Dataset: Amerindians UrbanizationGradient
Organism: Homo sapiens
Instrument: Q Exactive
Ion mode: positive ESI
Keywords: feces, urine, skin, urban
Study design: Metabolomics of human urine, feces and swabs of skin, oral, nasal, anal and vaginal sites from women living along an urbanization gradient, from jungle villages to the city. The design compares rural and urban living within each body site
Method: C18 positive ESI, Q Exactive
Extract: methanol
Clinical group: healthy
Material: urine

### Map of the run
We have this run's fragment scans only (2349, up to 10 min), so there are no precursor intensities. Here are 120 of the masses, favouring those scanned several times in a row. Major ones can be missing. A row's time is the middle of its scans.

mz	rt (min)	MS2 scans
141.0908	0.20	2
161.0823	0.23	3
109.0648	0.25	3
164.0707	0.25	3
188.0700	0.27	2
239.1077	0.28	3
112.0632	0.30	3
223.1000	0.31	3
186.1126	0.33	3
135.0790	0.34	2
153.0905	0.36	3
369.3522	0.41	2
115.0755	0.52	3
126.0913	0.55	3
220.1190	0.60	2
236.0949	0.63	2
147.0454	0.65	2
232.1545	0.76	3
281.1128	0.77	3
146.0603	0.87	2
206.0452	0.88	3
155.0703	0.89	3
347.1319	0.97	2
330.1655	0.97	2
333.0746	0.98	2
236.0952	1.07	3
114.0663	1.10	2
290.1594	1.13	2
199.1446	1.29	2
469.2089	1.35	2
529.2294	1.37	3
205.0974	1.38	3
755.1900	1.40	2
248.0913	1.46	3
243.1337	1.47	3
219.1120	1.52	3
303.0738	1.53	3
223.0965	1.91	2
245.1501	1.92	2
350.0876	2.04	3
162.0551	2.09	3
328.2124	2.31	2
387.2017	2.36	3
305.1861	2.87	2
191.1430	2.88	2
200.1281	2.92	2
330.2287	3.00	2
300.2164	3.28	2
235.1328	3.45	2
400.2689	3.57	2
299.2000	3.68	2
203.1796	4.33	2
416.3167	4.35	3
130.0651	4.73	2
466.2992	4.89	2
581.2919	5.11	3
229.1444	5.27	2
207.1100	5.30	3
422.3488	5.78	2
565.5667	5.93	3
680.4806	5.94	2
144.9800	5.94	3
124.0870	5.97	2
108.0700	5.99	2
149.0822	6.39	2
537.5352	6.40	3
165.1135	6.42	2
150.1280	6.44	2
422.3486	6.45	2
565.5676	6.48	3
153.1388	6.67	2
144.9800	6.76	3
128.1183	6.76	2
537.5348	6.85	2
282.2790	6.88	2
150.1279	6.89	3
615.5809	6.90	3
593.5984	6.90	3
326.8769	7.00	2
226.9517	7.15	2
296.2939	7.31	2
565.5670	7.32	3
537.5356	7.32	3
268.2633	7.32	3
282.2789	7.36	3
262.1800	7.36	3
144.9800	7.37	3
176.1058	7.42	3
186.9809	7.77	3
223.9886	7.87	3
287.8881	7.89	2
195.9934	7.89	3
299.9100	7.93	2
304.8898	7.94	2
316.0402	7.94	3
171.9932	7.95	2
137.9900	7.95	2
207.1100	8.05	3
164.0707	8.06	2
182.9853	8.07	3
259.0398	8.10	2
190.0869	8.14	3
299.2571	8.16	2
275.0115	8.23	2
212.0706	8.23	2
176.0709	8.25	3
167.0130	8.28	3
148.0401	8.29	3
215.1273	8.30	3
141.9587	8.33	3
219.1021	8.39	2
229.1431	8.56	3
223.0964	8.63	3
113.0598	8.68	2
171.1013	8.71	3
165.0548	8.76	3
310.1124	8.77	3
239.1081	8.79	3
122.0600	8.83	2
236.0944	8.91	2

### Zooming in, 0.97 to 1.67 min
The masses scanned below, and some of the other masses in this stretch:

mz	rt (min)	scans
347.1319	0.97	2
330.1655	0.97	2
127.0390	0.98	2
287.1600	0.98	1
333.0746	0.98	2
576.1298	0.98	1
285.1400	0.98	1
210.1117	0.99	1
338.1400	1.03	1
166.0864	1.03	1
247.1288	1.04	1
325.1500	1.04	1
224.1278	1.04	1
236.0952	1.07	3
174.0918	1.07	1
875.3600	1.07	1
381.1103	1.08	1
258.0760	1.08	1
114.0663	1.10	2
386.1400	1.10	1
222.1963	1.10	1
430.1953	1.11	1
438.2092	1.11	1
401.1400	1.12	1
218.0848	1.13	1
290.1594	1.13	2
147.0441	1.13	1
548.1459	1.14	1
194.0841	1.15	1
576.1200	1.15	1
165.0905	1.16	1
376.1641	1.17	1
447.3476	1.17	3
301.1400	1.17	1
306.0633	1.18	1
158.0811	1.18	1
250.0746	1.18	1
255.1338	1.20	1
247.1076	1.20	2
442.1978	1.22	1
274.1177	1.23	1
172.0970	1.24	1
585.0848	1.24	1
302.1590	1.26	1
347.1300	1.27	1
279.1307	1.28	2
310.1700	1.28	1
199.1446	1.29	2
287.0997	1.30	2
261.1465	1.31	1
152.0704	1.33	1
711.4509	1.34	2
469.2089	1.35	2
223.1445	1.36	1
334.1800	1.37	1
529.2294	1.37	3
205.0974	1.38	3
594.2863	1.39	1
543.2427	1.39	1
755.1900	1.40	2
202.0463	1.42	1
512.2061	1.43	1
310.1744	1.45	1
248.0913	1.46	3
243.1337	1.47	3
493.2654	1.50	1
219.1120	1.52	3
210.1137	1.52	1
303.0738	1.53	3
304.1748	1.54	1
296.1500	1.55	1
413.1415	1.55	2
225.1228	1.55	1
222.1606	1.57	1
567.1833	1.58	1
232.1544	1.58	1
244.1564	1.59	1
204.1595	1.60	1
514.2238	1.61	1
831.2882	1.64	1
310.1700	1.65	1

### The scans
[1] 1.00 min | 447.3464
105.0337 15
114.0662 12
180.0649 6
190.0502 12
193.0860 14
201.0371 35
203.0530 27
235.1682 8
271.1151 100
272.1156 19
Ion formula probably C28H47O4+. This scan alone may not settle the call. Some main peaks are unassigned, so the spectrum may be mixed.

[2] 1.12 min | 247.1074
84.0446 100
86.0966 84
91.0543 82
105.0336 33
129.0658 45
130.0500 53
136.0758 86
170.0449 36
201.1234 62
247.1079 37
Tentatively Antineoplaston A10, O=C1CCC(NC(=O)Cc2ccccc2)C(=O)N1 (C13H14N2O3, [M+H]+). Likely class: Carboxylic acids and derivatives.
Ranked candidates:
- Antineoplaston A10, O=C1CCC(NC(=O)Cc2ccccc2)C(=O)N1 as [M+H]+ (52%)
- Phenylacetylglutamine, NC(=O)CCC(NC(=O)Cc1ccccc1)C(=O)O as [M+H-H2O]+ (41%)
- other (7%)
Annotated peaks:
- 84.0446 C4H6NO+
- 91.0543 C7H7+
- 105.0336 C7H5O+
- 129.0658 C5H9N2O2+
- 130.0500 C5H8NO3+
- 136.0758 C8H10NO+
- 247.1079 C13H15N2O3+ (precursor)

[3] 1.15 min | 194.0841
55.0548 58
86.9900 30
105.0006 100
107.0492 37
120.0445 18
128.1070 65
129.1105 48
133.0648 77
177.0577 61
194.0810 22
Ion formula probably C7H16NO3S+.
Annotated peaks:
- 55.0548 C4H7+
- 86.9900 C3H3OS+
- 105.0006 C3H5O2S+
- 107.0492 C7H7O+
- 128.1070 C7H14NO+
- 177.0577 C7H13O3S+

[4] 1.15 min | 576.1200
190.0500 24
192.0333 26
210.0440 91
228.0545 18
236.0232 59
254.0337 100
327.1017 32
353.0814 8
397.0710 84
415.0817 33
Unassigned.

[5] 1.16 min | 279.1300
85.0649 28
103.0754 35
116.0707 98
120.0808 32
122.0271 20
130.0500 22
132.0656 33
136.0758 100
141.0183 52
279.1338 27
Low-mass fragments fit 136.0758 C8H10NO+, 132.0656 C5H10NO3+, 130.0500 C5H8NO3+, 120.0808 C8H10N+, 116.0707 C5H10NO2+, 103.0754 C5H11O2+, 85.0649 C5H9O+. Commonly read as 136.0758 (tyrosine immonium), 120.0808 (phenylalanine immonium), though other structures fit.

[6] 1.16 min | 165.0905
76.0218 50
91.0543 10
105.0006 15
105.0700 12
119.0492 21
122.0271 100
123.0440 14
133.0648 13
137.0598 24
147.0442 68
Composition C10H13O2+; not identified further. Some main peaks are unassigned, so the spectrum may be mixed.

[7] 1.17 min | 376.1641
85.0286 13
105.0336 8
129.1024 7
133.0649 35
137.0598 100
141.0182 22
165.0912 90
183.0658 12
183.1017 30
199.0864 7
Low-mass fragments fit 129.1024 C6H13N2O+, 85.0286 C4H5O2+.

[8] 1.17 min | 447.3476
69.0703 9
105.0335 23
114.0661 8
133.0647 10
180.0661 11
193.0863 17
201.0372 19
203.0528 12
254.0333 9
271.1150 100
Ion formula probably C28H47O4+. This scan alone may not settle the call. Some main peaks are unassigned, so the spectrum may be mixed.

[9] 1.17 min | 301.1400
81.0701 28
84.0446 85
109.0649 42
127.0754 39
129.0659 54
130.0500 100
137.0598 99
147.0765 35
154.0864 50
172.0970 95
Likely formula C13H20N2O6 ([M+H]+, ion C13H21N2O6+). Likely class: Carboxylic acids and derivatives.
Annotated peaks:
- 81.0701 C6H9+
- 84.0446 C4H6NO+
- 109.0649 C7H9O+
- 127.0754 C7H11O2+
- 129.0659 C5H9N2O2+
- 130.0500 C5H8NO3+
- 137.0598 C8H9O2+
- 147.0765 C5H11N2O3+
- 154.0864 C8H12NO2+
- 172.0970 C8H14NO3+

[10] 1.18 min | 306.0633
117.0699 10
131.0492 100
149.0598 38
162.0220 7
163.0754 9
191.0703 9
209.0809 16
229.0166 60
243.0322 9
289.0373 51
Ion formula probably C11H16NO7S+.
Ranked candidates for C11H12O7S [M+NH4]+:
- O=C1CCC(Cc2ccc(O)c(OS(=O)(=O)O)c2)O1 (8%)
- O=C1CCC(Cc2ccc(OS(=O)(=O)O)c(O)c2)O1 (4%)
- other (88%)
Annotated peaks:
- 117.0699 C9H9+
- 131.0492 C9H7O+
- 149.0598 C9H9O2+
- 162.0220 C5H8NO3S+
- 163.0754 C10H11O2+
- 209.0809 C11H13O4+
- 229.0166 C9H9O5S+
- 243.0322 C10H11O5S+
- 289.0373 C11H13O7S+

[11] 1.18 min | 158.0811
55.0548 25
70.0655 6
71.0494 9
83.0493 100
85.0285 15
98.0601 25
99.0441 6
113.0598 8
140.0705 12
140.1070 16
Likely formula C7H11NO3 ([M+H]+, ion C7H12NO3+).
Annotated peaks:
- 55.0548 C4H7+
- 70.0655 C4H8N+
- 71.0494 C4H7O+
- 83.0493 C5H7O+
- 85.0285 C4H5O2+
- 98.0601 C5H8NO+
- 99.0441 C5H7O2+
- 113.0598 C6H9O2+
- 140.0705 C7H10NO2+

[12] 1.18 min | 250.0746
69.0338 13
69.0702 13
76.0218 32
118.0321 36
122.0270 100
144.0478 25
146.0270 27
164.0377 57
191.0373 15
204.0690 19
Likely formula C9H15NO5S ([M+H]+, ion C9H16NO5S+). Likely class: Carboxylic acids and derivatives.
Ranked candidates for C9H15NO5S [M+H]+:
- 3-[(2R)-2-acetamido-2-carboxyethyl]sulfanylbutanoic acid, CC(=O)NC(CSC(C)CC(=O)O)C(=O)O (35%)
- CC(=O)NC(CSCC(C)C(=O)O)C(=O)O (11%)
- other (54%)
Annotated peaks:
- 69.0338 C4H5O+
- 69.0702 C5H9+
- 76.0218 C2H6NS+
- 118.0321 C4H8NOS+
- 122.0270 C3H8NO2S+
- 144.0478 C6H10NOS+
- 146.0270 C5H8NO2S+
- 164.0377 C5H10NO3S+
- 191.0373 C7H11O4S+
- 204.0690 C8H14NO3S+

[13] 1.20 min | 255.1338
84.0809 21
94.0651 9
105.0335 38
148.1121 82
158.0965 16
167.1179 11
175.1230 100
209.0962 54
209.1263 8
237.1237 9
Likely formula C12H18N2O4 ([M+H]+, ion C12H19N2O4+).
Ranked candidates for C12H18N2O4 [M+H]+:
- pyrraline, NC(CCCCn1c(C=O)ccc1CO)C(=O)O (24%)
- other (76%)
Annotated peaks:
- 84.0809 C5H10N+
- 94.0651 C6H8N+
- 105.0335 C7H5O+
- 148.1121 C10H14N+
- 158.0965 C11H12N+
- 167.1179 C9H15N2O+
- 175.1230 C11H15N2+
- 237.1237 C12H17N2O3+

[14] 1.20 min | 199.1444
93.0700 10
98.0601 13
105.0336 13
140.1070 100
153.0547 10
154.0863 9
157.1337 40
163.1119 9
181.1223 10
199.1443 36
Likely formula C10H18N2O2 ([M+H]+, ion C10H19N2O2+).
Annotated peaks:
- 93.0700 C7H9+
- 98.0601 C5H8NO+
- 105.0336 C7H5O+
- 140.1070 C8H14NO+
- 154.0863 C8H12NO2+
- 157.1337 C8H17N2O+
- 199.1443 C10H19N2O2+ (precursor)

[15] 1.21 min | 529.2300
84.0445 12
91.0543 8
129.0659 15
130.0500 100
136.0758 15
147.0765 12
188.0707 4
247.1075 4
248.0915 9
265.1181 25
Composition C26H33N4O8+; not identified further. Likely class: Carboxylic acids and derivatives.
Annotated peaks:
- 84.0445 C4H6NO+
- 91.0543 C7H7+
- 129.0659 C5H9N2O2+
- 130.0500 C5H8NO3+
- 136.0758 C8H10NO+
- 147.0765 C5H11N2O3+
- 247.1075 C13H15N2O3+
- 248.0915 C13H14NO4+
- 265.1181 C13H17N2O4+

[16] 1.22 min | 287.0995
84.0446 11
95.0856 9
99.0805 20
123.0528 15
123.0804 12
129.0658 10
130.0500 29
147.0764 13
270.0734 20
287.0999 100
Tentatively Phenylacetylglutamine, NC(=O)CCC(NC(=O)Cc1ccccc1)C(=O)O (C13H16N2O4, [M+Na]+). Likely class: Carboxylic acids and derivatives.
Ranked candidates for C13H16N2O4 [M+Na]+:
- Phenylacetylglutamine, NC(=O)CCC(NC(=O)Cc1ccccc1)C(=O)O (64%)
- other (36%)
Annotated peaks:
- 84.0446 C4H6NO+
- 95.0856 C7H11+
- 99.0805 C6H11O+
- 123.0528 C4H8N2NaO+
- 123.0804 C8H11O+
- 129.0658 C5H9N2O2+
- 130.0500 C5H8NO3+
- 147.0764 C5H11N2O3+
- 270.0734 C13H13NNaO4+
- 287.0999 C13H16N2NaO4+ (precursor)

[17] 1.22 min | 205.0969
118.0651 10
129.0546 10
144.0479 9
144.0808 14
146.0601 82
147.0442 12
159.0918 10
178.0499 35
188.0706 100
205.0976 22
Likely Tryptophan, NC(Cc1c[nH]c2ccccc12)C(=O)O (C11H12N2O2, [M+H]+). Likely class: Indoles and derivatives.
Ranked candidates for C11H12N2O2 [M+H]+:
- Tryptophan, NC(Cc1c[nH]c2ccccc12)C(=O)O (79%)
- other (21%)
Annotated peaks:
- 118.0651 C8H8N+
- 144.0808 C10H10N+
- 146.0601 C9H8NO+
- 147.0442 C9H7O2+
- 159.0918 C10H11N2+ tryptophan immonium
- 188.0706 C11H10NO2+
- 205.0976 C11H13N2O2+ (precursor)

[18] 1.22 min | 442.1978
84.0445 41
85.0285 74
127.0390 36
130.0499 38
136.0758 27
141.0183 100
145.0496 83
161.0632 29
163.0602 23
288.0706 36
Low-mass fragments fit 136.0758 C8H10NO+, 130.0499 C5H8NO3+, 127.0390 C6H7O3+, 85.0285 C4H5O2+, 84.0445 C4H6NO+. Commonly read as 136.0758 (tyrosine immonium), 84.0445 (glutamate or glutamine fragment), though other structures fit. Tentative formulas, best first: C18H33N3NaO6S+, score 0.16.

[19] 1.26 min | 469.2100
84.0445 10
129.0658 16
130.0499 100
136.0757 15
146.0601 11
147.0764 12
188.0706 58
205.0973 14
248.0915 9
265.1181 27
Ion formula probably C24H29N4O6+. Likely class: Carboxylic acids and derivatives.
Annotated peaks:
- 84.0445 C4H6NO+
- 129.0658 C5H9N2O2+
- 130.0499 C5H8NO3+
- 136.0757 C8H10NO+
- 146.0601 C9H8NO+
- 147.0764 C5H11N2O3+
- 188.0706 C11H10NO2+
- 205.0973 C11H13N2O2+
- 248.0915 C13H14NO4+
- 265.1181 C13H17N2O4+

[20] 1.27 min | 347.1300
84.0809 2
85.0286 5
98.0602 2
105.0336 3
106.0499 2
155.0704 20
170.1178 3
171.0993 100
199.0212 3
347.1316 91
Likely formula C13H24O9 ([M+Na]+, ion C13H24NaO9+). This scan alone may not settle the call.
Annotated peaks:
- 85.0286 C4H5O2+
- 155.0704 C8H11O3+
- 171.0993 C7H16NaO3+
- 347.1316 C13H24NaO9+ (precursor)

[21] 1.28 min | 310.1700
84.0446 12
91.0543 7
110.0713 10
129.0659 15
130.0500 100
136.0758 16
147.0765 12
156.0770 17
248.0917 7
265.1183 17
Low-mass fragments fit 136.0758 C8H10NO+, 110.0713 C5H8N3+, 91.0543 C7H7+, 84.0446 C4H6NO+. Commonly read as 136.0758 (tyrosine immonium), though other structures fit.

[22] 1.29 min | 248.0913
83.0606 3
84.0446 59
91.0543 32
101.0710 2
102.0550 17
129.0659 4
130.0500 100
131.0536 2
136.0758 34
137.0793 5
[M+H-H2O]+ of C13H15NO5; a weak lead is N-Phenylacetylglutamic acid, O=C(O)CCC(NC(=O)Cc1ccccc1)C(=O)O or something close to it. Likely class: Carboxylic acids and derivatives.
Ranked candidates for C13H15NO5 [M+H-H2O]+:
- N-Phenylacetylglutamic acid, O=C(O)CCC(NC(=O)Cc1ccccc1)C(=O)O (45%)
- other (55%)
Annotated peaks:
- 84.0446 C4H6NO+
- 91.0543 C7H7+
- 102.0550 C4H8NO2+
- 130.0500 C5H8NO3+
- 136.0758 C8H10NO+

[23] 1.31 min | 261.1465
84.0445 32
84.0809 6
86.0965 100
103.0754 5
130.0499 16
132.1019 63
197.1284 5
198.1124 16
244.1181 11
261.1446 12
[M+H]+ of C11H20N2O5; a weak lead is gamma-Glutamylleucine, CC(C)CC(NC(=O)CCC(N)C(=O)O)C(=O)O or something close to it.
Ranked candidates for C11H20N2O5 [M+H]+:
- gamma-Glutamylleucine, CC(C)CC(NC(=O)CCC(N)C(=O)O)C(=O)O (38%)
- gamma-Glu-Ile, CCC(C)C(NC(=O)CCC(N)C(=O)O)C(=O)O (11%)
- 2-[[(4S)-4-amino-4-carboxybutanoyl]amino]hexanoic acid, CCCCC(NC(=O)CCC(N)C(=O)O)C(=O)O (3%)
- other (48%)
Annotated peaks:
- 84.0445 C4H6NO+
- 84.0809 C5H10N+
- 86.0965 C5H12N+
- 103.0754 C5H11O2+
- 130.0499 C5H8NO3+
- 132.1019 C6H14NO2+
- 197.1284 C10H17N2O2+
- 198.1124 C10H16NO3+
- 244.1181 C11H18NO5+
- 261.1446 C11H21N2O5+ (precursor)

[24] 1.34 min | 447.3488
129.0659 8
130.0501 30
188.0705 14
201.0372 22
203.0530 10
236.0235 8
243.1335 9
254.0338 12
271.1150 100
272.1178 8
Low-mass fragments fit 130.0501 C5H8NO3+, 129.0659 C5H9N2O2+.

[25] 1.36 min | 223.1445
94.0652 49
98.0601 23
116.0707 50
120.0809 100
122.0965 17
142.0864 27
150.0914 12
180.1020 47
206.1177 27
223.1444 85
Composition C12H19N2O2+; not identified further.
Annotated peaks:
- 94.0652 C6H8N+
- 98.0601 C5H8NO+
- 116.0707 C5H10NO2+
- 120.0809 C8H10N+
- 122.0965 C8H12N+
- 142.0864 C7H12NO2+
- 150.0914 C9H12NO+
- 180.1020 C10H14NO2+
- 206.1177 C12H16NO2+
- 223.1444 C12H19N2O2+ (precursor)

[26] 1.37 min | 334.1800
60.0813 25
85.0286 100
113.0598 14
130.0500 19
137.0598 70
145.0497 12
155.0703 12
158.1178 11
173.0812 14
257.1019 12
Low-mass fragments fit 158.1178 C8H16NO2+, 155.0703 C8H11O3+, 130.0500 C5H8NO3+, 113.0598 C6H9O2+, 85.0286 C4H5O2+, 60.0813 C3H10N+. Commonly read as 85.0286 (the acylcarnitine marker), though other structures fit. Tentative formulas, best first: C14H28N3O4S+, score 0.20.

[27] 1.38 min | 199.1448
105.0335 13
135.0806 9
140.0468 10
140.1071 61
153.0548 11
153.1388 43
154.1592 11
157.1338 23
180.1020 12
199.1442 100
Likely formula C10H18N2O2 ([M+H]+, ion C10H19N2O2+).
Annotated peaks:
- 105.0335 C7H5O+
- 135.0806 C9H11O+
- 140.1071 C8H14NO+
- 153.1388 C9H17N2+
- 157.1338 C8H17N2O+
- 199.1442 C10H19N2O2+ (precursor)

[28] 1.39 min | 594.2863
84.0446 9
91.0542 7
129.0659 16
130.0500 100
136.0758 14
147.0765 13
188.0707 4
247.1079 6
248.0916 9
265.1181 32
Low-mass fragments fit 147.0765 C5H11N2O3+, 136.0758 C8H10NO+, 130.0500 C5H8NO3+, 129.0659 C5H9N2O2+, 91.0542 C7H7+, 84.0446 C4H6NO+.

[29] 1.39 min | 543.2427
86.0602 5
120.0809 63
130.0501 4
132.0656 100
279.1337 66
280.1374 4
Low-mass fragments fit 132.0656 C5H10NO3+, 120.0809 C8H10N+, 86.0602 C4H8NO+. Commonly read as 120.0809 (phenylalanine immonium), though other structures fit.

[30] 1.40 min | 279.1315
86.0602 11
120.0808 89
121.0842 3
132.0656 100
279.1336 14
Ion formula probably C12H20N2NaO4+. Another ion of the same compound would help confirm this.
Annotated peaks:
- 86.0602 C4H8NO+
- 120.0808 C8H10N+
- 132.0656 C5H10NO3+
- 279.1336 C12H20N2NaO4+ (precursor)

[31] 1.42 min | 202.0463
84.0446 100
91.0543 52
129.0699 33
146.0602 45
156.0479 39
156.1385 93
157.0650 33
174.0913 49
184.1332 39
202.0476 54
Low-mass fragments fit 129.0699 C10H9+, 91.0543 C7H7+, 84.0446 C4H6NO+. Commonly read as 91.0543 (benzyl or tropylium), 84.0446 (glutamate or glutamine fragment), though other structures fit.

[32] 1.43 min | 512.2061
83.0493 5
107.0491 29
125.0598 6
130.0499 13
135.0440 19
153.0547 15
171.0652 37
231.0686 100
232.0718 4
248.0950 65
Low-mass fragments fit 153.0547 C8H9O3+, 130.0499 C5H8NO3+, 125.0598 C7H9O2+, 107.0491 C7H7O+, 83.0493 C5H7O+. Tentative formulas, best first: C23H34N3O8S+, score 0.23.

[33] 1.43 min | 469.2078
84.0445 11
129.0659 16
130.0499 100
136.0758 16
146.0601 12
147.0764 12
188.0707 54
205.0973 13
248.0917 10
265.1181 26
Ion formula probably C24H29N4O6+. Likely class: Carboxylic acids and derivatives.
Annotated peaks:
- 84.0445 C4H6NO+
- 129.0659 C5H9N2O2+
- 130.0499 C5H8NO3+
- 136.0758 C8H10NO+
- 146.0601 C9H8NO+
- 147.0764 C5H11N2O3+
- 188.0707 C11H10NO2+
- 205.0973 C11H13N2O2+
- 248.0917 C13H14NO4+
- 265.1181 C13H17N2O4+

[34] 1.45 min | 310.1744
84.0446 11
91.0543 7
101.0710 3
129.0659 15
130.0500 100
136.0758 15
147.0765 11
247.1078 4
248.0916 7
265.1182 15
Ion formula probably C15H24N3O4+. Likely class: Carboxylic acids and derivatives.
Annotated peaks:
- 84.0446 C4H6NO+
- 91.0543 C7H7+
- 129.0659 C5H9N2O2+
- 130.0500 C5H8NO3+
- 136.0758 C8H10NO+
- 147.0765 C5H11N2O3+
- 247.1078 C13H15N2O3+
- 265.1182 C13H17N2O4+

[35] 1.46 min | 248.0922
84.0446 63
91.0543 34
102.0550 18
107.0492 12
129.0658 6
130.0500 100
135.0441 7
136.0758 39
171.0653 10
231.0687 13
[M+H-H2O]+ of C13H15NO5; a weak lead is N-Phenylacetylglutamic acid, O=C(O)CCC(NC(=O)Cc1ccccc1)C(=O)O or something close to it. Likely class: Carboxylic acids and derivatives.
Ranked candidates for C13H15NO5 [M+H-H2O]+:
- N-Phenylacetylglutamic acid, O=C(O)CCC(NC(=O)Cc1ccccc1)C(=O)O (44%)
- other (56%)
Annotated peaks:
- 84.0446 C4H6NO+
- 91.0543 C7H7+
- 102.0550 C4H8NO2+
- 107.0492 C7H7O+
- 130.0500 C5H8NO3+
- 135.0441 C8H7O2+
- 136.0758 C8H10NO+
- 171.0653 C8H11O4+

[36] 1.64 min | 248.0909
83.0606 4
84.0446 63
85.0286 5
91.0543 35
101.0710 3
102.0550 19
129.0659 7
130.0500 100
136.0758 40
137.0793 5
[M+H-H2O]+ of C13H15NO5; a weak lead is N-Phenylacetylglutamic acid, O=C(O)CCC(NC(=O)Cc1ccccc1)C(=O)O or something close to it. Likely class: Carboxylic acids and derivatives.
Ranked candidates for C13H15NO5 [M+H-H2O]+:
- N-Phenylacetylglutamic acid, O=C(O)CCC(NC(=O)Cc1ccccc1)C(=O)O (45%)
- other (55%)
Annotated peaks:
- 84.0446 C4H6NO+
- 85.0286 C4H5O2+
- 91.0543 C7H7+
- 102.0550 C4H8NO2+
- 130.0500 C5H8NO3+
- 136.0758 C8H10NO+

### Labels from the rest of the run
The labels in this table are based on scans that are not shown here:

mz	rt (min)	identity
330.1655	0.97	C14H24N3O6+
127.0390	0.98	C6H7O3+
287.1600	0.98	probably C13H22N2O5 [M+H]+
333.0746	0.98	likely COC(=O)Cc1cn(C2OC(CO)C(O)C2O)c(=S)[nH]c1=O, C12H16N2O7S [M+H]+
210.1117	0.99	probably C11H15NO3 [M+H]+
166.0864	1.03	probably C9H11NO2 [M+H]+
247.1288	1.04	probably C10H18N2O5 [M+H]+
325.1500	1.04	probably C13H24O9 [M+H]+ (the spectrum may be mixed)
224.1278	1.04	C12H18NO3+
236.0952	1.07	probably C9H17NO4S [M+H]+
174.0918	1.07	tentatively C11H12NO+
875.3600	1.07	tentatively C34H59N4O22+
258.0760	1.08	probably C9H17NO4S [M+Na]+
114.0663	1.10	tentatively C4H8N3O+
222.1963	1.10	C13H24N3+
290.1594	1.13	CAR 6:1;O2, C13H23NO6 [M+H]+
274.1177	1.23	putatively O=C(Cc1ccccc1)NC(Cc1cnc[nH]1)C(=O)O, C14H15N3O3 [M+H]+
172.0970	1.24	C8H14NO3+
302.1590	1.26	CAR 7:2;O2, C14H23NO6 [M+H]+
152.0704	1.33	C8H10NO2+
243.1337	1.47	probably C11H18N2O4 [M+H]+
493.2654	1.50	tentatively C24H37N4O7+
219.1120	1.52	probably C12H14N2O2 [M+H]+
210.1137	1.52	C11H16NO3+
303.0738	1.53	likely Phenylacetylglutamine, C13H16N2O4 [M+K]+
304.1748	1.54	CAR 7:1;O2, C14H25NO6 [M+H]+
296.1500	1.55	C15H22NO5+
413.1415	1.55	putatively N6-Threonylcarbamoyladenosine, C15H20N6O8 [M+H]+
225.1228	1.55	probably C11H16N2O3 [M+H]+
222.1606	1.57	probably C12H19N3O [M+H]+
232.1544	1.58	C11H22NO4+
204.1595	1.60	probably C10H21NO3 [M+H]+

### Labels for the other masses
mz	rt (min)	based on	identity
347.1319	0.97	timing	probably [M+Na]+ of the molecule that gives 325.1500 (C13H24O9)
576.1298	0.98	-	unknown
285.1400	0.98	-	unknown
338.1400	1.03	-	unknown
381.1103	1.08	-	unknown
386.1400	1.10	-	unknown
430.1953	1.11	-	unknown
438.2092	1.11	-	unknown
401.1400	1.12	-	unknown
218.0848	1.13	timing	probably [M+H-H2O]+ of the molecule that gives 236.0952 (C9H17NO4S)
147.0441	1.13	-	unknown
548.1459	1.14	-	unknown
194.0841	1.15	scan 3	tentatively C7H16NO3S+
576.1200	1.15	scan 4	unknown
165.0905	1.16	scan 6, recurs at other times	probably C10H13O2+ (the spectrum may be mixed) (perhaps background, or a peak's tail)
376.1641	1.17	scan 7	unknown
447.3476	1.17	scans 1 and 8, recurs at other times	tentatively C28H47O4+ (the spectrum may be mixed) (perhaps background, or a peak's tail)
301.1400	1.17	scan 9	probably C13H20N2O6 [M+H]+
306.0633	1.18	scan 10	tentatively C11H16NO7S+
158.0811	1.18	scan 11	probably C7H11NO3 [M+H]+
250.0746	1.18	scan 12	probably C9H15NO5S [M+H]+
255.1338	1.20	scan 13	probably C12H18N2O4 [M+H]+
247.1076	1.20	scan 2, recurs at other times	tentatively Antineoplaston A10, C13H14N2O3 [M+H]+ (perhaps background, or a peak's tail)
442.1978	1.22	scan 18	unknown
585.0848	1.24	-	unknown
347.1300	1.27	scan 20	probably C13H24O9 [M+Na]+
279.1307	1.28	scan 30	tentatively C12H20N2NaO4+
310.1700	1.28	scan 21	unknown
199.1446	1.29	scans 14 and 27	probably C10H18N2O2 [M+H]+
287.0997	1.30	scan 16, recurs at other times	tentatively Phenylacetylglutamine, C13H16N2O4 [M+Na]+ (perhaps background, or a peak's tail)
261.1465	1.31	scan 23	tentatively gamma-Glutamylleucine or an isomer, C11H20N2O5 [M+H]+
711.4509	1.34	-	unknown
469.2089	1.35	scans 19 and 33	tentatively C24H29N4O6+
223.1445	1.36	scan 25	C12H19N2O2+
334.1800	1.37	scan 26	unknown
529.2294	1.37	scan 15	C26H33N4O8+
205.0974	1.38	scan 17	likely Tryptophan, C11H12N2O2 [M+H]+
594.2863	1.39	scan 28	unknown
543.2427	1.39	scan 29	unknown
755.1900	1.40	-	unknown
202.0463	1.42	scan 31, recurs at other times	unknown (perhaps background, or a peak's tail)
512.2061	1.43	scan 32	unknown
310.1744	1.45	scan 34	tentatively C15H24N3O4+
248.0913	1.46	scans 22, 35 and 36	tentatively N-Phenylacetylglutamic acid or an isomer, C13H15NO5 [M+H-H2O]+
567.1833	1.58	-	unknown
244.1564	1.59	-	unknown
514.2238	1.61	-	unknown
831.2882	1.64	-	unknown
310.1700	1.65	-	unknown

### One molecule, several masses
- At 1.04 min, 2 masses probably come from one molecule, C13H24O9: 325.1500 [M+H]+ and 347.1319 [M+Na]+.
- At 1.07 min, 2 masses probably come from one molecule, C9H17NO4S: 236.0952 [M+H]+ and 218.0848 [M+H-H2O]+.